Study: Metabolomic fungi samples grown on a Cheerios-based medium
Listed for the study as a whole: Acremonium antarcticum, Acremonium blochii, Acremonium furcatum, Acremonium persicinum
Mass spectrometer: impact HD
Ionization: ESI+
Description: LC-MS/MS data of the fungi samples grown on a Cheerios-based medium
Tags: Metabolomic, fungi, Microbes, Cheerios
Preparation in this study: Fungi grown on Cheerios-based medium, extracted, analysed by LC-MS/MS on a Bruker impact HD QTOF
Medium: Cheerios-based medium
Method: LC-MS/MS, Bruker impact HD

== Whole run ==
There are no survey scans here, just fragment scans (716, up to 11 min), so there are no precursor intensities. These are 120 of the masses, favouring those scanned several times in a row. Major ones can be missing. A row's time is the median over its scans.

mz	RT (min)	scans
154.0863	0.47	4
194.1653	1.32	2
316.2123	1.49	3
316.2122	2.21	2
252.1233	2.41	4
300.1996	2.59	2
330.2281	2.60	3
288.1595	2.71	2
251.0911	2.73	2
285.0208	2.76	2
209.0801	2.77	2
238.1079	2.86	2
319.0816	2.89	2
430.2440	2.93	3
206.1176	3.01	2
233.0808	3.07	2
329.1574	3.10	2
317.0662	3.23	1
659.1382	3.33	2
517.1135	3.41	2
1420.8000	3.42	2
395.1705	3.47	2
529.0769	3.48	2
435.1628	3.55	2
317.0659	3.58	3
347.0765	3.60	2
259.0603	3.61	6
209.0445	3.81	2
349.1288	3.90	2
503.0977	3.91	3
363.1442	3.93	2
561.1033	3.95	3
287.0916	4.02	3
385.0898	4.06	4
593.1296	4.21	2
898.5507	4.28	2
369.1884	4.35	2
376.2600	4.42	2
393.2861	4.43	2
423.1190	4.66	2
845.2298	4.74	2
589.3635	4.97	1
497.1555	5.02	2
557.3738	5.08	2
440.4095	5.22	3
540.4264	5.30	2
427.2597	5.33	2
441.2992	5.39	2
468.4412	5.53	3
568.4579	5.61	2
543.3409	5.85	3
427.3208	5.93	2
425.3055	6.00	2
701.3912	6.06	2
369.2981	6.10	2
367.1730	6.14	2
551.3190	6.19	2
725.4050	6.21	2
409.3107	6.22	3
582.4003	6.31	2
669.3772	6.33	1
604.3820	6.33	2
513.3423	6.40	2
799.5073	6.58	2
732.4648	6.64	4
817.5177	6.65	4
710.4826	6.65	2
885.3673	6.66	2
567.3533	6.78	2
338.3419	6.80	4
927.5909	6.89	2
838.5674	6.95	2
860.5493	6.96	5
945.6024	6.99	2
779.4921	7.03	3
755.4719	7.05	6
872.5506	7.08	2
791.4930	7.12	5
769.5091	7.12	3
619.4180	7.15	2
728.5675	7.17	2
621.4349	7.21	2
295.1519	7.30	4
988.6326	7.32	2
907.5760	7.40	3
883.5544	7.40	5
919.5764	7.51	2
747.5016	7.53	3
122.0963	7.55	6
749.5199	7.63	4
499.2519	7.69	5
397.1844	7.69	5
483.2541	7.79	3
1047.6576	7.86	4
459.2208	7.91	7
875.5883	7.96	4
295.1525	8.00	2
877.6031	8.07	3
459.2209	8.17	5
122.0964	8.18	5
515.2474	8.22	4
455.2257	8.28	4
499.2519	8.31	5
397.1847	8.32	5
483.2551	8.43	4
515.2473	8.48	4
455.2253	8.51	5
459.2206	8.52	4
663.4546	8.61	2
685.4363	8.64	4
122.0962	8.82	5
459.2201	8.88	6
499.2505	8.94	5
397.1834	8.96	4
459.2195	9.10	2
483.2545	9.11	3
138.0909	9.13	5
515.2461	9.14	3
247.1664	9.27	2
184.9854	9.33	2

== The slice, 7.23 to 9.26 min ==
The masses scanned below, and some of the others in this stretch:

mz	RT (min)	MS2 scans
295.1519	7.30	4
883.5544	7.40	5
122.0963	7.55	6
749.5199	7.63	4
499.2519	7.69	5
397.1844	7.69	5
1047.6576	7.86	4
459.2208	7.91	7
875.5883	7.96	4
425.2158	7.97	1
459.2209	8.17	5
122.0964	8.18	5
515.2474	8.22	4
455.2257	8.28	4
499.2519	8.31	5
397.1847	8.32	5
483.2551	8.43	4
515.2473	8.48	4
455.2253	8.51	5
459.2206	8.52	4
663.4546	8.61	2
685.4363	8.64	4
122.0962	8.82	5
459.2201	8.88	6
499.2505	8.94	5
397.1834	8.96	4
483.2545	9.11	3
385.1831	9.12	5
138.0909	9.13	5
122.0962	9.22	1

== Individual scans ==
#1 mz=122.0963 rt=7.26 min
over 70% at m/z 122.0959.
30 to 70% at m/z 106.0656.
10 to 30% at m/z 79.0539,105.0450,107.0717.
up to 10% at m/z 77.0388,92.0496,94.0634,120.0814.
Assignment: Likely formula C8H11N ([M+H]+, ion C8H12N+). Class: Pyridines and derivatives.
Fragment ions: 122.0959 = C8H12N+ (precursor); 106.0656 = C7H8N+; 92.0496 = C6H6N+; 79.0539 = C6H7+; 77.0388 = C6H5+
Ranked candidates for C8H11N [M+H]+: 2,4,6-Trimethylpyridine, Cc1cc(C)nc(C)c1 (0.38); 2,3,6-trimethylpyridine, Cc1ccc(C)c(C)n1 (0.04); none of these (0.58)

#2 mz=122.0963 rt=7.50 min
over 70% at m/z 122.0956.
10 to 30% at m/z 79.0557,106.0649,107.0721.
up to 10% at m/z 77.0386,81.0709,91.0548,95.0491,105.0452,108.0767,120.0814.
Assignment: Likely formula C8H11N ([M+H]+, ion C8H12N+).
Fragment ions: 122.0956 = C8H12N+ (precursor); 107.0721 = C7H9N+•; 106.0649 = C7H8N+; 91.0548 = C7H7+; 77.0386 = C6H5+
Ranked candidates for C8H11N [M+H]+: 2,4,6-Trimethylpyridine, Cc1cc(C)nc(C)c1 (0.38); 2,3,6-trimethylpyridine, Cc1ccc(C)c(C)n1 (0.04); none of these (0.58)

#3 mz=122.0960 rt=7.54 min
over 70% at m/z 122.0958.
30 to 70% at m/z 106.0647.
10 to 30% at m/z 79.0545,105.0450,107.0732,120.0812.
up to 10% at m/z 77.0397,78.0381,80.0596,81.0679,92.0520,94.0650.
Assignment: The ion is C8H12N+.
Fragment ions: 122.0958 = C8H12N+ (precursor); 107.0732 = C7H9N+•; 106.0647 = C7H8N+; 94.0650 = C6H8N+; 79.0545 = C6H7+

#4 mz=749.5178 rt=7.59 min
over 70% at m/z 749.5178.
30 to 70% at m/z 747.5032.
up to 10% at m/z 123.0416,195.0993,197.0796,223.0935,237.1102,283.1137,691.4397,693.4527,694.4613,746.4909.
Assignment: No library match. Formula candidates: C41H74NaO10+, score 0.22.

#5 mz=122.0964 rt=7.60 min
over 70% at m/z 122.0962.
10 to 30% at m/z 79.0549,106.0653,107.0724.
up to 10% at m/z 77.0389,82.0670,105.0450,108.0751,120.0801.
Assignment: Likely formula C8H11N ([M+H]+, ion C8H12N+). Class: Pyridines and derivatives.
Fragment ions: 122.0962 = C8H12N+ (precursor); 107.0724 = C7H9N+•; 106.0653 = C7H8N+; 79.0549 = C6H7+; 77.0389 = C6H5+
Ranked candidates for C8H11N [M+H]+: 2,4,6-Trimethylpyridine, Cc1cc(C)nc(C)c1 (0.38); 2,3,6-trimethylpyridine, Cc1ccc(C)c(C)n1 (0.04); none of these (0.58)

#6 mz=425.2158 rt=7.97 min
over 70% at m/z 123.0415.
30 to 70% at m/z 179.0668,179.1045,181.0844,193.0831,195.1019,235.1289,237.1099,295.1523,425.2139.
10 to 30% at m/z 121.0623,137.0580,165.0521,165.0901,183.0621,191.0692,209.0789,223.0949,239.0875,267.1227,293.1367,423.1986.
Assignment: Likely formula C20H34O8 ([M+Na]+, ion C20H34NaO8+). This scan alone may not settle the call.
Fragment ions: 425.2139 = C20H34NaO8+ (precursor); 295.1523 = C14H24NaO5+; 293.1367 = C14H22NaO5+; 267.1227 = C14H19O5+; 237.1099 = C11H18NaO4+; 209.0789 = C9H14NaO4+; 195.1019 = C11H15O3+; 193.0831 = C9H14NaO3+; 191.0692 = C11H11O3+; 183.0621 = C7H12NaO4+; 179.1045 = C9H16NaO2+; 179.0668 = C8H12NaO3+; 165.0901 = C10H13O2+; 165.0521 = C7H10NaO3+; 137.0580 = C6H10NaO2+; 121.0623 = C6H10NaO+

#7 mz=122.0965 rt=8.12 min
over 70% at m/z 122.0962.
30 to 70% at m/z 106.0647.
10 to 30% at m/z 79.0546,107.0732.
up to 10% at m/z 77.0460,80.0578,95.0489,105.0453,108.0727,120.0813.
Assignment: Likely formula C8H11N ([M+H]+, ion C8H12N+). Class: Pyridines and derivatives.
Fragment ions: 122.0962 = C8H12N+ (precursor); 107.0732 = C7H9N+•; 106.0647 = C7H8N+; 79.0546 = C6H7+
Ranked candidates for C8H11N [M+H]+: 2,4,6-Trimethylpyridine, Cc1cc(C)nc(C)c1 (0.38); 2,3,6-trimethylpyridine, Cc1ccc(C)c(C)n1 (0.04); none of these (0.58)

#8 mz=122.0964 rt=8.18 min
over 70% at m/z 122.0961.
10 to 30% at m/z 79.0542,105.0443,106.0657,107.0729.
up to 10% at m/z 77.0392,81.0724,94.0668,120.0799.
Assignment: Likely formula C8H11N ([M+H]+, ion C8H12N+). Class: Pyridines and derivatives.
Fragment ions: 122.0961 = C8H12N+ (precursor); 107.0729 = C7H9N+•; 106.0657 = C7H8N+; 79.0542 = C6H7+; 77.0392 = C6H5+
Ranked candidates for C8H11N [M+H]+: 2,4,6-Trimethylpyridine, Cc1cc(C)nc(C)c1 (0.38); 2,3,6-trimethylpyridine, Cc1ccc(C)c(C)n1 (0.04); none of these (0.58)

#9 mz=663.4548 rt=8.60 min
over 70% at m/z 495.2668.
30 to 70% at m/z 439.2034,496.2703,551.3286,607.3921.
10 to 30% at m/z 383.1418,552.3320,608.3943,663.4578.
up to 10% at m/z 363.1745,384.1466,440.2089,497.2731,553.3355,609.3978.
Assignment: Tris(2,4-di-tert-butylphenyl)phosphate, C42H63O4P, [M+H]+, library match (level 2). SMILES CC(C)(C)c1ccc(OP(=O)(Oc2ccc(C(C)(C)C)cc2C(C)(C)C)Oc2ccc(C(C)(C)C)cc2C(C)(C)C)c(C(C)(C)C)c1.
Fragment ions: 663.4578 = C42H64O4P+ (precursor); 607.3921 = C38H56O4P+; 551.3286 = C34H48O4P+; 495.2668 = C30H40O4P+; 439.2034 = C26H32O4P+; 383.1418 = C22H24O4P+

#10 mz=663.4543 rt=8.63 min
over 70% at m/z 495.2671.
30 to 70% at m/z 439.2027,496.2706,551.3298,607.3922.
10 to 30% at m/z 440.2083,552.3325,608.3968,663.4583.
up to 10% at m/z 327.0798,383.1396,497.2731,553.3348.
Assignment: Level 2: Tris(2,4-di-tert-butylphenyl)phosphate | C42H63O4P | [M+H]+ | C(C)(C)(C)c1cc(C(C)(C)C)ccc1OP(=O)(Oc1ccc(C(C)(C)C)cc1C(C)(C)C)Oc1ccc(C(C)(C)C)cc1C(C)(C)C.
Fragment ions: 607.3922 = C38H56O4P+; 551.3298 = C34H48O4P+; 495.2671 = C30H40O4P+; 439.2027 = C26H32O4P+; 383.1396 = C22H24O4P+

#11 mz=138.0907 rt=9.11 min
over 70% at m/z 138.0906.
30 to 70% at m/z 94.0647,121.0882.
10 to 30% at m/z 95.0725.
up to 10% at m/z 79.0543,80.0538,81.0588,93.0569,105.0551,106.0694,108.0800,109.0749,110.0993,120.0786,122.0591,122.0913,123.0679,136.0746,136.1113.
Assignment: Likely formula C8H11NO ([M+H]+, ion C8H12NO+).
Fragment ions: 138.0906 = C8H12NO+ (precursor); 122.0591 = C7H8NO+; 121.0882 = C8H11N+•; 108.0800 = C7H10N+; 94.0647 = C6H8N+; 79.0543 = C6H7+

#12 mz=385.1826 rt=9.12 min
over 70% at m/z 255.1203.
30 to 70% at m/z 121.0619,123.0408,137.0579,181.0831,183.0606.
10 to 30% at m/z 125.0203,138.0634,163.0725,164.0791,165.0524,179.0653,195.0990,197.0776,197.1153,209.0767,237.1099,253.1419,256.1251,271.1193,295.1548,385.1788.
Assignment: Best ion formula, uncertain: C17H30NaO8+.
Fragment ions: 385.1788 = C17H30NaO8+ (precursor); 295.1548 = C16H23O5+; 255.1203 = C11H20NaO5+; 237.1099 = C11H18NaO4+; 197.1153 = C9H18NaO3+; 197.0776 = C8H14NaO4+; 195.0990 = C9H16NaO3+; 181.0831 = C8H14NaO3+; 165.0524 = C7H10NaO3+; 163.0725 = C8H12NaO2+; 137.0579 = C6H10NaO2+; 125.0203 = C4H6NaO3+; 121.0619 = C6H10NaO+

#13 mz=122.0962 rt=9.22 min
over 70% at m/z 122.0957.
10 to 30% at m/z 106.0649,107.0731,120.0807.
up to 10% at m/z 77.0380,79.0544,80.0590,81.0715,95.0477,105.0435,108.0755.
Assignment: Likely formula C8H11N ([M+H]+, ion C8H12N+). Class: Pyridines and derivatives.
Fragment ions: 122.0957 = C8H12N+ (precursor); 107.0731 = C7H9N+•; 106.0649 = C7H8N+; 79.0544 = C6H7+; 77.0380 = C6H5+
Ranked candidates for C8H11N [M+H]+: 2,4,6-Trimethylpyridine, Cc1cc(C)nc(C)c1 (0.38); 2,3,6-trimethylpyridine, Cc1ccc(C)c(C)n1 (0.04); none of these (0.58)

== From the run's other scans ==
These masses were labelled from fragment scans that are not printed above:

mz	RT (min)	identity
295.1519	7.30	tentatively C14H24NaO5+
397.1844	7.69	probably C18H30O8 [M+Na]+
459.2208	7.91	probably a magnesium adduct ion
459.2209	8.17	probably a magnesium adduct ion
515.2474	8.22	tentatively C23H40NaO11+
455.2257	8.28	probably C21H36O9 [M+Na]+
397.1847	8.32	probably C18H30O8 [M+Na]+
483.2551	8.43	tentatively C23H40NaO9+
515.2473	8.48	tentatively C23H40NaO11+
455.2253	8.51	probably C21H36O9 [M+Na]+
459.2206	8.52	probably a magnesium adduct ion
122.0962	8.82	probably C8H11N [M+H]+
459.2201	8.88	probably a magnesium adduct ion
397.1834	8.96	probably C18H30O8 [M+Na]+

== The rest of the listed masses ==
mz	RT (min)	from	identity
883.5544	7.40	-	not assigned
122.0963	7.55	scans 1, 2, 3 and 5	probably C8H11N [M+H]+
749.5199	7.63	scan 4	not assigned
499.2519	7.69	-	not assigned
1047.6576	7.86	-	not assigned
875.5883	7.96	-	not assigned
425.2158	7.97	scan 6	probably C20H34O8 [M+Na]+
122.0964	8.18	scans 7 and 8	probably C8H11N [M+H]+
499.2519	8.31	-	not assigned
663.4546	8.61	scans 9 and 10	putatively Tris(2,4-di-tert-butylphenyl)phosphate, C42H63O4P [M+H]+, usually a lab contaminant
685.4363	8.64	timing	probably [M+Na]+ of the molecule that gives 663.4546 (putatively Tris(2,4-di-tert-butylphenyl)phosphate), usually a lab contaminant
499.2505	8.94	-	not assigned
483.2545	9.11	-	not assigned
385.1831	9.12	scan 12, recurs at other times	tentatively C17H30NaO8+ (perhaps background, or a peak's tail)
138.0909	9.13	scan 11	probably C8H11NO [M+H]+
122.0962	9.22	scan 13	probably C8H11N [M+H]+

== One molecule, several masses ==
- At 8.61 min, 2 masses probably come from one molecule, putatively Tris(2,4-di-tert-butylphenyl)phosphate (C42H63O4P), usually a lab contaminant: 663.4546 [M+H]+ and 685.4363 [M+Na]+.